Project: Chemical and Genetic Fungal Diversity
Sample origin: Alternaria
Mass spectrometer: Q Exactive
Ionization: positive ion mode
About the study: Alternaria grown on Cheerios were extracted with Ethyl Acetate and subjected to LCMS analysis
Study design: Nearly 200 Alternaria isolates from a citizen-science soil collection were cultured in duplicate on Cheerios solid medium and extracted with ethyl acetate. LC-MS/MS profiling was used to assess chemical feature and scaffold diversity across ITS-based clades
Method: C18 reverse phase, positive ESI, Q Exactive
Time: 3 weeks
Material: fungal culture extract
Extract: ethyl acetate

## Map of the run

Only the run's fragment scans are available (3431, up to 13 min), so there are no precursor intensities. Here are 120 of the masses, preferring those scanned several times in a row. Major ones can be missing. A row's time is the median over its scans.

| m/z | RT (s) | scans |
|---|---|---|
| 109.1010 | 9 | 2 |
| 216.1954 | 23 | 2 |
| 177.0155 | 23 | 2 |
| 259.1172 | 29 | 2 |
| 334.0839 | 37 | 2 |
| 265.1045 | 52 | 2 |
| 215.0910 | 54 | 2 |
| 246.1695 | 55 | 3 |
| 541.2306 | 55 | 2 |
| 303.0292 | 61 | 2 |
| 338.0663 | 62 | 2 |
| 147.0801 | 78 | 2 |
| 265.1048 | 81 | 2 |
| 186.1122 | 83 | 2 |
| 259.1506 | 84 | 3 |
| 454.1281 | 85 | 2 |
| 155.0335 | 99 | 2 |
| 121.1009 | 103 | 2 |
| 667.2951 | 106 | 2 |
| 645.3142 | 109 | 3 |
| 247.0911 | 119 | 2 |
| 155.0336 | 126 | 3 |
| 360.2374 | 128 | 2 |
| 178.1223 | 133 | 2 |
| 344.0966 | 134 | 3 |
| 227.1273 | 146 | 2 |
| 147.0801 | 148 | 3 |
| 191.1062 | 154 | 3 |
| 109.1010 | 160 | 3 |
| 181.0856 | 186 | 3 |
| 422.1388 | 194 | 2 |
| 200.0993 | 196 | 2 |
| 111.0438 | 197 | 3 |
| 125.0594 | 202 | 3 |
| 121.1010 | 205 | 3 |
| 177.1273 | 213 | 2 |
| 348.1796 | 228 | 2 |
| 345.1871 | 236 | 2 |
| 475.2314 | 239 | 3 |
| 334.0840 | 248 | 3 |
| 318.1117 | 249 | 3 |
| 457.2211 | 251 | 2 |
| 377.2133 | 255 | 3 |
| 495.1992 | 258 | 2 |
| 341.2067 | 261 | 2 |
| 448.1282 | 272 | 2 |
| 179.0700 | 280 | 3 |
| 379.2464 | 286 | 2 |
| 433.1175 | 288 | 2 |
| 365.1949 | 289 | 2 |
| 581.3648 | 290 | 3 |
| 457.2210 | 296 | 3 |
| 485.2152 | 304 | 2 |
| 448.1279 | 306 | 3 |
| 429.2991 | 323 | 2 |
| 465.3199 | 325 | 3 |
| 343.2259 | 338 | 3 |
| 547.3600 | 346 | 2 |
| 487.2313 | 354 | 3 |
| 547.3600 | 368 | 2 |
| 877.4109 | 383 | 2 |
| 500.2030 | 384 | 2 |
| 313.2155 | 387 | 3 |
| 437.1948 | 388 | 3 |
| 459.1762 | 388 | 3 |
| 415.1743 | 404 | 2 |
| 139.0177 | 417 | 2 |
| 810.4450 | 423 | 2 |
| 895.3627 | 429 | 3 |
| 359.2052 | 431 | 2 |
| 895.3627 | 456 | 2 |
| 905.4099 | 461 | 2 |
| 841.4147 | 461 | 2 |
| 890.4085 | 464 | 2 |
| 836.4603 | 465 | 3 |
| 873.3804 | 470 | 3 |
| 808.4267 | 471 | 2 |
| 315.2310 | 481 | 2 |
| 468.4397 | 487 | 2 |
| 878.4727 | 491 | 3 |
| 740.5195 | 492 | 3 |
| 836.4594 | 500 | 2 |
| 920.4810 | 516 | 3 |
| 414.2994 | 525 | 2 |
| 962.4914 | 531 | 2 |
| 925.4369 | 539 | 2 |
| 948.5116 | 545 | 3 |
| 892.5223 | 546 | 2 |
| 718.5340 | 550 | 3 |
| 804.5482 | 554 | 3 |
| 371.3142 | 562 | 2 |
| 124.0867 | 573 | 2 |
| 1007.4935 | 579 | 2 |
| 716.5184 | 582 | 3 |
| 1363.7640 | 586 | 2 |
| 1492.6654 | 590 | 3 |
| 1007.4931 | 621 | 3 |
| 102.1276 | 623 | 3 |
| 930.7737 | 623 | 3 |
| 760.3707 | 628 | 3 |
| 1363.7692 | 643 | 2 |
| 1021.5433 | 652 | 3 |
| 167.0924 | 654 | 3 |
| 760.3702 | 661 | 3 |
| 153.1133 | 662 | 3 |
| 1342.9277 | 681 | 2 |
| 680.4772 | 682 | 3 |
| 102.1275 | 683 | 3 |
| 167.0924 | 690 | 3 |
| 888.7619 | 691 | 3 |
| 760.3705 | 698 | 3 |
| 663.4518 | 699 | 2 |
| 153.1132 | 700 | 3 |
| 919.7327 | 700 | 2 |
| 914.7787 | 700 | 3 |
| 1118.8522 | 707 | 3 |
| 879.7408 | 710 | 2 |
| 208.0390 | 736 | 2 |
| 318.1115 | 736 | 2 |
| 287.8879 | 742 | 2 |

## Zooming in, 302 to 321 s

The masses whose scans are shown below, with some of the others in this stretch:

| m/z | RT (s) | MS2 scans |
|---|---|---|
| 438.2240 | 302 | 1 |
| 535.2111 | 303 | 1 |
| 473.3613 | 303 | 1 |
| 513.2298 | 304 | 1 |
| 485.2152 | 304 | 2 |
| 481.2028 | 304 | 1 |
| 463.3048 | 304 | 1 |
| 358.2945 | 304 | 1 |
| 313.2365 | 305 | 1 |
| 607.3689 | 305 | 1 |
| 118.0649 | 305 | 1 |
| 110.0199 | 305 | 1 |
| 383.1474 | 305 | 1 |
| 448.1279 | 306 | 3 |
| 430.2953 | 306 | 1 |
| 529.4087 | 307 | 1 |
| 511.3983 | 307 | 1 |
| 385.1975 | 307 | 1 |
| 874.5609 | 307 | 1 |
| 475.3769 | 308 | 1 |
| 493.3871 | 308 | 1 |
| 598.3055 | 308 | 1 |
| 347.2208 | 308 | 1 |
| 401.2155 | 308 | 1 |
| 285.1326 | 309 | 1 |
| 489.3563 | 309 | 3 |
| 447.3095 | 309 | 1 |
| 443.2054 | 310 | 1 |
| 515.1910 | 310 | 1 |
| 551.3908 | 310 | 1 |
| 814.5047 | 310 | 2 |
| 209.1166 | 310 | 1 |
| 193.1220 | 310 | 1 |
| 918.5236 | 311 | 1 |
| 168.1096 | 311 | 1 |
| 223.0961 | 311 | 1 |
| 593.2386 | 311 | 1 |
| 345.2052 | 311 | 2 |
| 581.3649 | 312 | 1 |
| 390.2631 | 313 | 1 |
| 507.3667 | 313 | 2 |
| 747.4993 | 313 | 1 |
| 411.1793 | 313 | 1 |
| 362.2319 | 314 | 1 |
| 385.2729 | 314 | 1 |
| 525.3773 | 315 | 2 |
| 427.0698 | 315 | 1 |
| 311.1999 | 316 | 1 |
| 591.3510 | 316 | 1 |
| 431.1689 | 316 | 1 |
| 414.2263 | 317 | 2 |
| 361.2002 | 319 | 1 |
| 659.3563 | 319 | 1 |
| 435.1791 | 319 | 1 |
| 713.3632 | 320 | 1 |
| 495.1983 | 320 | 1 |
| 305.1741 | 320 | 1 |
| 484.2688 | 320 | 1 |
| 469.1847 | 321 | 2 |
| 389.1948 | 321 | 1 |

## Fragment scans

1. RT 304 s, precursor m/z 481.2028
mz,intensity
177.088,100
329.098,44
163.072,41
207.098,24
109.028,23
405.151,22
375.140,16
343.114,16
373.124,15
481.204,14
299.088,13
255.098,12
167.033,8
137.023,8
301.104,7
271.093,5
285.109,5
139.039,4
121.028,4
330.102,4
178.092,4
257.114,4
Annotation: Tentative composition C20H29N6O8+. The call may need more than this one scan. Estimated probability 0.58.
Annotated peaks:
  481.204 precursor
  405.151 C17H21N6O6+
  375.140 C16H19N6O5+
  343.114 C14H19N2O8+
  329.098 C13H17N2O8+
  301.104 C13H13N6O3+
  285.109 C13H13N6O2+
  271.093 C12H11N6O2+
  255.098 C12H11N6O+
  207.098 C8H11N6O+
  177.088 C7H9N6+
  167.033 C8H7O4+
  163.072 C6H7N6+
  139.039 C7H7O3+
  137.023 C7H5O3+
  121.028 C7H5O2+
  109.028 C6H5O2+

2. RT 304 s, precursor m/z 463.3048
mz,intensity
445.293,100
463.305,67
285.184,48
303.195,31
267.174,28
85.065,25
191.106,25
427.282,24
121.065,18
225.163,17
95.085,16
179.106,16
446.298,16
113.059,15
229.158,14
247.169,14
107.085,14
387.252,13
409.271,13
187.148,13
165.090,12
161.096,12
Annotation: Composition C27H43O6+; not identified further. Estimated probability 1.00. Class: Steroids and steroid derivatives.
Annotated peaks:
  463.305 precursor
  445.293 C27H41O5+
  427.282 C27H39O4+
  409.271 C27H37O3+
  387.252 C24H35O4+
  303.195 C19H27O3+
  285.184 C19H25O2+
  247.169 C16H23O2+
  229.158 C16H21O+
  225.163 C17H21+
  191.106 C12H15O2+
  187.148 C14H19+
  179.106 C11H15O2+
  165.090 C10H13O2+
  161.096 C11H13O+
  121.065 C8H9O+
  113.059 C6H9O2+
  107.085 C8H11+
  95.085 C7H11+
  85.065 C5H9O+

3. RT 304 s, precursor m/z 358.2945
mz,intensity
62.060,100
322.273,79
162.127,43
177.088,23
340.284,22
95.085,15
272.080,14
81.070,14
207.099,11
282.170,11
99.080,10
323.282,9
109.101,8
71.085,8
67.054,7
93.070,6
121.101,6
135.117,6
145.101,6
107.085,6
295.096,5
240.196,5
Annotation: Composition C20H40NO4+; not identified further. Estimated probability 0.99.
Annotated peaks:
  340.284 C20H38NO3+
  322.273 C20H36NO2+
  240.196 C14H26NO2+
  162.127 C11H16N+
  145.101 C11H13+
  135.117 C10H15+
  109.101 C8H13+
  107.085 C8H11+
  99.080 C6H11O+
  95.085 C7H11+
  93.070 C7H9+
  81.070 C6H9+
  71.085 C5H11+
  67.054 C5H7+
  62.060 C2H8NO+

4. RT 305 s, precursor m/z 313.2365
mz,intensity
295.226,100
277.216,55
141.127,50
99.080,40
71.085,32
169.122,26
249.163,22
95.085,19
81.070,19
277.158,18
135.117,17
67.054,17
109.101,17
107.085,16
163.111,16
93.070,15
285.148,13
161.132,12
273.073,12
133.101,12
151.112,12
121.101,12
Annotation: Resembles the [M+H]+ spectrum of FA 18:2;O (m/z 297.2424); the precursor differs by +O. That gives C18H32O4 ([M+H]+). The scaffold is a hypothesis.
Annotated peaks:
  295.226 C18H31O3+
  277.216 C18H29O2+
  169.122 C10H17O2+
  163.111 C11H15O+
  161.132 C12H17+
  151.112 C10H15O+
  135.117 C10H15+
  133.101 C10H13+
  109.101 C8H13+
  107.085 C8H11+
  99.080 C6H11O+
  95.085 C7H11+
  93.070 C7H9+
  81.070 C6H9+
  71.085 C5H11+
  67.054 C5H7+

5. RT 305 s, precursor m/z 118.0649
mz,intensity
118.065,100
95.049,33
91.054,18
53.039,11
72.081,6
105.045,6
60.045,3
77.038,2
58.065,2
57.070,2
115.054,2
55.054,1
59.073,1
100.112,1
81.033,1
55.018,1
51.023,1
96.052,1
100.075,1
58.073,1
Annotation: Composition C8H8N+; not identified further.

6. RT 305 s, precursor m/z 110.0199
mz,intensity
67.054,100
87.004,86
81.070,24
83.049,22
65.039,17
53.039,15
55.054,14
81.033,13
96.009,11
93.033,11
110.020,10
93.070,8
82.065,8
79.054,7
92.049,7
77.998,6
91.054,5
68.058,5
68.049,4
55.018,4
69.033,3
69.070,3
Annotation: Low-mass fragments fit 65.039 C5H5+.

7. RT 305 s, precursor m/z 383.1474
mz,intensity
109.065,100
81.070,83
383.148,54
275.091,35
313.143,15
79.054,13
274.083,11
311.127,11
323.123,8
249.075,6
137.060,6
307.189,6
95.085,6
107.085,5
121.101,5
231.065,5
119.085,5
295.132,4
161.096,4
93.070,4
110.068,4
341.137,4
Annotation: Tentative composition C20H24NaO6+. A better scan would help confirm this. Estimated probability 0.73.
Chance of each structure for C20H24O6 [M+Na]+:
  0.11 Triptolide, CC(C)C12OC1C1OC13C1(C)CCC4=C(COC4=O)C1CC1OC13C2O
  0.08 COc1cc(C(=CCO)Oc2ccc(CCCO)cc2OC)ccc1O
  0.03 CC=C1C(C)OC=C(C(=O)OC)C1CC(=O)CCc1ccc(O)c(O)c1
  0.03 2,5-bis(4-hydroxy-3-methoxyphenyl)-3,4-dimethyloxolan-3-ol, COc1cc(C2OC(c3ccc(O)c(OC)c3)C(C)(O)C2C)ccc1O
  0.75 not listed
Annotated peaks:
  383.148 precursor
  341.137 C20H21O5+
  313.143 C19H21O4+
  311.127 C19H19O4+
  295.132 C19H19O3+
  275.091 C15H15O5+
  274.083 C15H14O5+•
  249.075 C13H13O5+
  231.065 C13H11O4+
  161.096 C11H13O+
  137.060 C8H9O2+
  119.085 C9H11+
  109.065 C7H9O+
  107.085 C8H11+
  95.085 C7H11+
  93.070 C7H9+
  81.070 C6H9+
  79.054 C6H7+

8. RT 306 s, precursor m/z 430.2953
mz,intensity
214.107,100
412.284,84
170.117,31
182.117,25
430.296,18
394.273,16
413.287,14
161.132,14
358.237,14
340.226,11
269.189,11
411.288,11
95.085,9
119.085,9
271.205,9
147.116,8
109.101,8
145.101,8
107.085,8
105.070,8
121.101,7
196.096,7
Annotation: C26H39NO4, [M+H]+: CCC(C)c1c(O)c(C(=O)C2C3C(C)CC(C)CC3C=CC2C2(C)OC2C)c(O)n1C or an isomer (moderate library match).
Annotated peaks:
  430.296 precursor
  412.284 C26H38NO3+
  394.273 C26H36NO2+
  358.237 C22H32NO3+
  340.226 C22H30NO2+
  214.107 C10H16NO4+
  196.096 C10H14NO3+
  182.117 C10H16NO2+
  170.117 C9H16NO2+
  161.132 C12H17+
  147.116 C11H15+
  145.101 C11H13+
  119.085 C9H11+
  109.101 C8H13+
  107.085 C8H11+
  105.070 C8H9+
  95.085 C7H11+

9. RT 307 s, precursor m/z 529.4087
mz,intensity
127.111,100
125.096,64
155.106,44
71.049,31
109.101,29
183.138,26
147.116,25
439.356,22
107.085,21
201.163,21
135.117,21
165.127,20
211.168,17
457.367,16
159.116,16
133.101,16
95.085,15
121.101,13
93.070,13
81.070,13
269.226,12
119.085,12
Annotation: C30H57O7+; most likely C30H56O7 as [M+H]+. No structure assigned. Estimated probability 0.77. Class: Prenol lipids.
Annotated peaks:
  457.367 C30H49O3+
  439.356 C30H47O2+
  269.226 C20H29+
  211.168 C13H23O2+
  201.163 C15H21+
  183.138 C11H19O2+
  165.127 C11H17O+
  159.116 C12H15+
  155.106 C9H15O2+
  147.116 C11H15+
  135.117 C10H15+
  133.101 C10H13+
  127.111 C8H15O+
  125.096 C8H13O+
  119.085 C9H11+
  109.101 C8H13+
  107.085 C8H11+
  95.085 C7H11+
  93.070 C7H9+
  81.070 C6H9+
  71.049 C4H7O+

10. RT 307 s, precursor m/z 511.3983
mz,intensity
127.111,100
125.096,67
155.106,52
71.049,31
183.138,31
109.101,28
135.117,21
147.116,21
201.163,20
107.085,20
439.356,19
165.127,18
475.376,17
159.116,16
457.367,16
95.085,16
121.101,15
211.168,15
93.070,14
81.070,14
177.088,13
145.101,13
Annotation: Appears at about the same time as scan 9, and together they fit one molecule, C30H56O7, as [M+H]+ there and [M+H-H2O]+ here. That would make the ion C30H55O6+.
Annotated peaks:
  475.376 C30H51O4+
  457.367 C30H49O3+
  439.356 C30H47O2+
  211.168 C13H23O2+
  201.163 C15H21+
  183.138 C11H19O2+
  165.127 C11H17O+
  159.116 C12H15+
  155.106 C9H15O2+
  147.116 C11H15+
  145.101 C11H13+
  135.117 C10H15+
  127.111 C8H15O+
  125.096 C8H13O+
  109.101 C8H13+
  107.085 C8H11+
  95.085 C7H11+
  93.070 C7H9+
  81.070 C6H9+
  71.049 C4H7O+

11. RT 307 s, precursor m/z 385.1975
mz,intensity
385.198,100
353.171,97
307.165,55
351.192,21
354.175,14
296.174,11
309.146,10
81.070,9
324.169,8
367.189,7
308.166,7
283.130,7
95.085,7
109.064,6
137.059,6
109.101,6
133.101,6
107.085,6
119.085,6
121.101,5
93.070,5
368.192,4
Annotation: C21H30NaO5+; most likely C21H30O5 as [M+Na]+. No structure assigned. Estimated probability 0.83.
Annotated peaks:
  385.198 precursor
  353.171 C20H26NaO4+
  309.146 C18H22NaO3+
  296.174 C18H25NaO2+•
  283.130 C16H20NaO3+
  137.059 C8H9O2+
  133.101 C10H13+
  119.085 C9H11+
  109.101 C8H13+
  109.064 C7H9O+
  107.085 C8H11+
  95.085 C7H11+
  93.070 C7H9+
  81.070 C6H9+

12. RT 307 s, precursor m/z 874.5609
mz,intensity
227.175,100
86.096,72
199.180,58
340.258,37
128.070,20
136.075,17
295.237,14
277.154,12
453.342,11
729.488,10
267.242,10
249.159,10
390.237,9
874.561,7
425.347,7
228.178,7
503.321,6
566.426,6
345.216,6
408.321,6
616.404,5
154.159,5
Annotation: Tentative composition C45H76N7O10+. Estimated probability 0.56.
Annotated peaks:
  874.561 precursor
  729.488 C39H65N6O7+
  425.347 C23H45N4O3+
  408.321 C23H42N3O3+
  390.237 C21H32N3O4+
  345.216 C20H29N2O3+
  340.258 C18H34N3O3+
  295.237 C17H31N2O2+
  277.154 C15H21N2O3+
  267.242 C16H31N2O+
  249.159 C14H21N2O2+
  227.175 C12H23N2O2+
  199.180 C11H23N2O+
  154.159 C10H20N+
  136.075 C8H10NO+
  128.070 C6H10NO2+
  86.096 C5H12N+

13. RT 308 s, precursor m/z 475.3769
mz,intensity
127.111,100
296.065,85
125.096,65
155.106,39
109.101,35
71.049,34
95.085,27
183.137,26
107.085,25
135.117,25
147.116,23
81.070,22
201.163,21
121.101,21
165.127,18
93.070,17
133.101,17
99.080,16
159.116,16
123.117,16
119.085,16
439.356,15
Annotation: Composition C30H51O4+; not identified further. Estimated probability 1.00. Class: Prenol lipids.
Annotated peaks:
  439.356 C30H47O2+
  201.163 C15H21+
  183.137 C11H19O2+
  165.127 C11H17O+
  159.116 C12H15+
  155.106 C9H15O2+
  147.116 C11H15+
  135.117 C10H15+
  133.101 C10H13+
  127.111 C8H15O+
  125.096 C8H13O+
  123.117 C9H15+
  119.085 C9H11+
  109.101 C8H13+
  107.085 C8H11+
  99.080 C6H11O+
  95.085 C7H11+
  93.070 C7H9+
  81.070 C6H9+
  71.049 C4H7O+

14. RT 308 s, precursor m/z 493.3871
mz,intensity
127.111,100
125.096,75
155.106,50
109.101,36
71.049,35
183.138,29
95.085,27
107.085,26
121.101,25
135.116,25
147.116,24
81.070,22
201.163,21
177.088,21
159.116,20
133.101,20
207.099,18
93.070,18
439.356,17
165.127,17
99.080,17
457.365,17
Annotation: Appears at about the same time as scan 9, and together they fit one molecule, C30H56O7, as [M+H]+ there and [M+H-2H2O]+ here. So this ion is probably C30H53O5+.
Annotated peaks:
  457.365 C30H49O3+
  439.356 C30H47O2+
  201.163 C15H21+
  183.138 C11H19O2+
  165.127 C11H17O+
  159.116 C12H15+
  155.106 C9H15O2+
  147.116 C11H15+
  135.116 C10H15+
  133.101 C10H13+
  127.111 C8H15O+
  125.096 C8H13O+
  109.101 C8H13+
  107.085 C8H11+
  99.080 C6H11O+
  95.085 C7H11+
  93.070 C7H9+
  81.070 C6H9+
  71.049 C4H7O+

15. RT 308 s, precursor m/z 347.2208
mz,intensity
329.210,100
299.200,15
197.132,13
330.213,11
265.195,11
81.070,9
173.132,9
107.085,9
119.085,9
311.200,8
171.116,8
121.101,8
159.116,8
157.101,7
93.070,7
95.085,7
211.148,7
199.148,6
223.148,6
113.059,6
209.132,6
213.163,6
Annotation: C21H31O4+; most likely C21H30O4 as [M+H]+. No structure assigned. Estimated probability 0.94.
Annotated peaks:
  329.210 C21H29O3+
  311.200 C21H27O2+
  299.200 C20H27O2+
  265.195 C20H25+
  213.163 C16H21+
  211.148 C16H19+
  199.148 C15H19+
  197.132 C15H17+
  173.132 C13H17+
  171.116 C13H15+
  159.116 C12H15+
  157.101 C12H13+
  119.085 C9H11+
  113.059 C6H9O2+
  107.085 C8H11+
  95.085 C7H11+
  93.070 C7H9+
  81.070 C6H9+

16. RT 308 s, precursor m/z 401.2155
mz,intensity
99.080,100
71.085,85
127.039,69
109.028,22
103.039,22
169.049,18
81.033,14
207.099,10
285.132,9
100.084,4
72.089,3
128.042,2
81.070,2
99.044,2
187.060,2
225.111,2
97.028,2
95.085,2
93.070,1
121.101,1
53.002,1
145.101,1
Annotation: Tentative composition C20H33O8+. Estimated probability 0.50.
Annotated peaks:
  285.132 C14H21O6+
  169.049 C8H9O4+
  127.039 C6H7O3+
  109.028 C6H5O2+
  103.039 C4H7O3+
  99.080 C6H11O+
  81.033 C5H5O+
  71.085 C5H11+

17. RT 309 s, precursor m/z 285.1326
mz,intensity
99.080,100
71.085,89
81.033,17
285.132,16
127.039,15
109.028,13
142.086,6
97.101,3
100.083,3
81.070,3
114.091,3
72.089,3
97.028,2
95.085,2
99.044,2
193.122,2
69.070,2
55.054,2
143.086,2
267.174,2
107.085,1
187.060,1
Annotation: Tentative composition C14H21O6+. Estimated probability 0.82.
Chance of each structure for C14H20O6 [M+H]+:
  0.13 CC(=O)OC1COC2C1OC1OC3(CCCCC3)OC12
  0.87 not listed
Annotated peaks:
  285.132 precursor
  127.039 C6H7O3+
  109.028 C6H5O2+
  99.080 C6H11O+
  81.033 C5H5O+
  71.085 C5H11+

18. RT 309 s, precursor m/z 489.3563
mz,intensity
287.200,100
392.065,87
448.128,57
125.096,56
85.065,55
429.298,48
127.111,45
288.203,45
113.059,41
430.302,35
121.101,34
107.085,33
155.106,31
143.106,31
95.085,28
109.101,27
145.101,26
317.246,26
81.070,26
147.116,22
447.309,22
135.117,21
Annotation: Composition C30H49O5+; not identified further. Estimated probability 0.99.
Annotated peaks:
  447.309 C27H43O5+
  429.298 C27H41O4+
  317.246 C21H33O2+
  287.200 C19H27O2+
  155.106 C9H15O2+
  147.116 C11H15+
  145.101 C11H13+
  143.106 C8H15O2+
  135.117 C10H15+
  127.111 C8H15O+
  125.096 C8H13O+
  113.059 C6H9O2+
  109.101 C8H13+
  107.085 C8H11+
  95.085 C7H11+
  85.065 C5H9O+
  81.070 C6H9+

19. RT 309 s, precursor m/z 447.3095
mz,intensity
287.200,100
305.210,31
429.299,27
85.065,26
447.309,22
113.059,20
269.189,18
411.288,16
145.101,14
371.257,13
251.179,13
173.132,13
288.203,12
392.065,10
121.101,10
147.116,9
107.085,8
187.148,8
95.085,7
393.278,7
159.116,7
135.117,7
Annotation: Composition C27H43O5+; not identified further. Estimated probability 1.00.
Annotated peaks:
  447.309 precursor
  429.299 C27H41O4+
  411.288 C27H39O3+
  393.278 C27H37O2+
  371.257 C24H35O3+
  305.210 C19H29O3+
  287.200 C19H27O2+
  269.189 C19H25O+
  187.148 C14H19+
  173.132 C13H17+
  159.116 C12H15+
  147.116 C11H15+
  145.101 C11H13+
  135.117 C10H15+
  113.059 C6H9O2+
  107.085 C8H11+
  95.085 C7H11+
  85.065 C5H9O+

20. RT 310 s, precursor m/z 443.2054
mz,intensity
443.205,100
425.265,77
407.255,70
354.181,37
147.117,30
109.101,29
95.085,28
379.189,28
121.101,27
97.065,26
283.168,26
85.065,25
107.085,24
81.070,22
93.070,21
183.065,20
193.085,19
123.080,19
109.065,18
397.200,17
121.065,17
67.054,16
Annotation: Tentative composition C25H31O7+. Estimated probability 0.79.
Annotated peaks:
  443.205 precursor
  397.200 C24H29O5+
  379.189 C24H27O4+
  354.181 C22H26O4+•
  283.168 C19H23O2+
  193.085 C11H13O3+
  183.065 C9H11O4+
  147.117 C11H15+
  123.080 C8H11O+
  121.065 C8H9O+
  109.101 C8H13+
  109.065 C7H9O+
  107.085 C8H11+
  97.065 C6H9O+
  95.085 C7H11+
  93.070 C7H9+
  85.065 C5H9O+
  81.070 C6H9+
  67.054 C5H7+

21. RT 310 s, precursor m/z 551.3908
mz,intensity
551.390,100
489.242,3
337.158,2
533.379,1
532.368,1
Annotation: Elutes with scan 9, and the two masses fit one molecule, C30H56O7, as [M+H]+ there and [M+Na]+ here. So this ion is probably C30H56NaO7+.

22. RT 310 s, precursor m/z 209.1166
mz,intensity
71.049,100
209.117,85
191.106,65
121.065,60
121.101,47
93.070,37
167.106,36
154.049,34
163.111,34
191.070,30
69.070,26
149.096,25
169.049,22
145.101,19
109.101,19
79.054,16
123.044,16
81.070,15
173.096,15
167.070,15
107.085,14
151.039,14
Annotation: Composition C12H17O3+; not identified further. Estimated probability 1.00.
Annotated peaks:
  209.117 precursor
  191.106 C12H15O2+
  173.096 C12H13O+
  167.106 C10H15O2+
  167.070 C9H11O3+
  163.111 C11H15O+
  151.039 C8H7O3+
  149.096 C10H13O+
  145.101 C11H13+
  123.044 C7H7O2+
  121.065 C8H9O+
  109.101 C8H13+
  107.085 C8H11+
  93.070 C7H9+
  81.070 C6H9+
  79.054 C6H7+
  71.049 C4H7O+
  69.070 C5H9+

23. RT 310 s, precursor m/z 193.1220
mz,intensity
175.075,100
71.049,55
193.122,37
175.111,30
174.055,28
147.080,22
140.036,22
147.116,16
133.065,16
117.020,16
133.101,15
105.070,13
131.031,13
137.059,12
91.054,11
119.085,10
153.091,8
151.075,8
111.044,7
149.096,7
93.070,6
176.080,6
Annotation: Composition C12H17O2+; not identified further. Estimated probability 1.00.
Annotated peaks:
  193.122 precursor
  175.111 C12H15O+
  153.091 C9H13O2+
  151.075 C9H11O2+
  149.096 C10H13O+
  147.116 C11H15+
  147.080 C10H11O+
  137.059 C8H9O2+
  133.101 C10H13+
  133.065 C9H9O+
  119.085 C9H11+
  111.044 C6H7O2+
  105.070 C8H9+
  93.070 C7H9+
  91.054 C7H7+
  71.049 C4H7O+

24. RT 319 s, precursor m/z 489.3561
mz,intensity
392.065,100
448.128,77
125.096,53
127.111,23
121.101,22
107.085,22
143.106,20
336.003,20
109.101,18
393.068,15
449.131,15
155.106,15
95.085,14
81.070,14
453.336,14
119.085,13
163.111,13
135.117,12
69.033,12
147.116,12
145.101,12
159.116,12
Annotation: Composition C30H49O5+; not identified further. Estimated probability 0.99.
Annotated peaks:
  453.336 C30H45O3+
  163.111 C11H15O+
  159.116 C12H15+
  155.106 C9H15O2+
  147.116 C11H15+
  145.101 C11H13+
  143.106 C8H15O2+
  135.117 C10H15+
  127.111 C8H15O+
  125.096 C8H13O+
  119.085 C9H11+
  109.101 C8H13+
  107.085 C8H11+
  95.085 C7H11+
  81.070 C6H9+
  69.033 C4H5O+

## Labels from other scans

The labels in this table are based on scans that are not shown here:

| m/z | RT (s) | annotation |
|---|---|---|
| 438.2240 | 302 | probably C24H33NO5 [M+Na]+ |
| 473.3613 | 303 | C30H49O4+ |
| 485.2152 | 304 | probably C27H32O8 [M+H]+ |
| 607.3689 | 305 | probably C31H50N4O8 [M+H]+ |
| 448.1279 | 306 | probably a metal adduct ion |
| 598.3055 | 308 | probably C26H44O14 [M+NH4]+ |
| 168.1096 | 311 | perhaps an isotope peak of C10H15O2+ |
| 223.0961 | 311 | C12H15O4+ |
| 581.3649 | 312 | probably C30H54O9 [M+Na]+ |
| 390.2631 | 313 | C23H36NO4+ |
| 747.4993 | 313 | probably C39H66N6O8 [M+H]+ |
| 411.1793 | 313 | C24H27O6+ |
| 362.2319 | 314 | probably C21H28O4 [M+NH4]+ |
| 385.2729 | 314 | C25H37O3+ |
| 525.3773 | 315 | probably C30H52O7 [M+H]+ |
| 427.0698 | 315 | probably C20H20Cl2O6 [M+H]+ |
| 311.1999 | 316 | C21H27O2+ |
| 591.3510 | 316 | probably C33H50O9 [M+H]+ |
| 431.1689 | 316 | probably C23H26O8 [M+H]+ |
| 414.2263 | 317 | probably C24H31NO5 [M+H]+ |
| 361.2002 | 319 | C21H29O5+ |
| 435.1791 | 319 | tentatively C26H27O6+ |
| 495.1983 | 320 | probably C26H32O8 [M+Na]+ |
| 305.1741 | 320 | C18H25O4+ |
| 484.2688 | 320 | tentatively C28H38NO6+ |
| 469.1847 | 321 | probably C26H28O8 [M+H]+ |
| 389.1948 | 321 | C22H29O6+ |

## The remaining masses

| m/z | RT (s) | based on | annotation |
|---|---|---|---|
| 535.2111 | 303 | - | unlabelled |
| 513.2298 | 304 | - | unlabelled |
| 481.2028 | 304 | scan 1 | tentatively C20H29N6O8+ |
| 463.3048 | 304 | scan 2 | C27H43O6+ |
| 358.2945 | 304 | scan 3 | C20H40NO4+ |
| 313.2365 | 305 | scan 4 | probably C18H32O4 [M+H]+ |
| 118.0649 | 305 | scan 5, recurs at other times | probably C8H8N+ (perhaps background, or a peak's tail) |
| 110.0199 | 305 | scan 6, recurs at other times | unlabelled (perhaps background, or a peak's tail) |
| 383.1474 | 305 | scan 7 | tentatively C20H24NaO6+ |
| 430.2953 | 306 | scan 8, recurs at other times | tentatively CCC(C)c1c(O)c(C(=O)C2C3C(C)CC(C)CC3C=CC2C2(C)OC2C)c(O)n1C or an isomer, C26H39NO4 [M+H]+ (perhaps background, or a peak's tail) |
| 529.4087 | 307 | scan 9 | probably C30H56O7 [M+H]+ |
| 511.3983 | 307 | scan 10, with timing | probably [M+H-H2O]+ of the molecule that gives 529.4087 (C30H56O7) |
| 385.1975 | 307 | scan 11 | probably C21H30O5 [M+Na]+ |
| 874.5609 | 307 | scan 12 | tentatively C45H76N7O10+ |
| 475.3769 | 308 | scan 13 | C30H51O4+ |
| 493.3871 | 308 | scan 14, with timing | probably [M+H-2H2O]+ of the molecule that gives 529.4087 (C30H56O7) |
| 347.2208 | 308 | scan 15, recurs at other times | probably C21H30O4 [M+H]+ (perhaps background, or a peak's tail) |
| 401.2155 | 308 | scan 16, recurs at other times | tentatively C20H33O8+ (perhaps background, or a peak's tail) |
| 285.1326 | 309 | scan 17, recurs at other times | tentatively C14H21O6+ (perhaps background, or a peak's tail) |
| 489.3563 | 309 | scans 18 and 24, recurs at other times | C30H49O5+ (perhaps background, or a peak's tail) |
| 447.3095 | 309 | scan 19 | C27H43O5+ |
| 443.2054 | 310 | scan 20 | tentatively C25H31O7+ |
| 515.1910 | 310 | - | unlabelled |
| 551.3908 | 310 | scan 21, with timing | probably [M+Na]+ of the molecule that gives 529.4087 (C30H56O7) |
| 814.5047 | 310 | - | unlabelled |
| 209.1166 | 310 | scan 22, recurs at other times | C12H17O3+ (perhaps background, or a peak's tail) |
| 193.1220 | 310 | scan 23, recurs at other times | C12H17O2+ (perhaps background, or a peak's tail) |
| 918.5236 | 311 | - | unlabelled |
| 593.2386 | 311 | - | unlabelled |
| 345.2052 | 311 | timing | probably [M+H]+ of the molecule that gives 362.2319 (C21H28O4) |
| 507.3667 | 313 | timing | probably [M+H-H2O]+ of the molecule that gives 525.3773 (C30H52O7) |
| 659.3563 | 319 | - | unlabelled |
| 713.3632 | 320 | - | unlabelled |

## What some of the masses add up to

- At 307 s, 4 masses probably come from one molecule, C30H56O7: 529.4087 [M+H]+, 551.3908 [M+Na]+, 511.3983 [M+H-H2O]+ and 493.3871 [M+H-2H2O]+.
- At 314 s, 2 masses probably come from one molecule, C21H28O4: 362.2319 [M+NH4]+ and 345.2052 [M+H]+.
- At 315 s, 2 masses probably come from one molecule, C30H52O7: 525.3773 [M+H]+ and 507.3667 [M+H-H2O]+.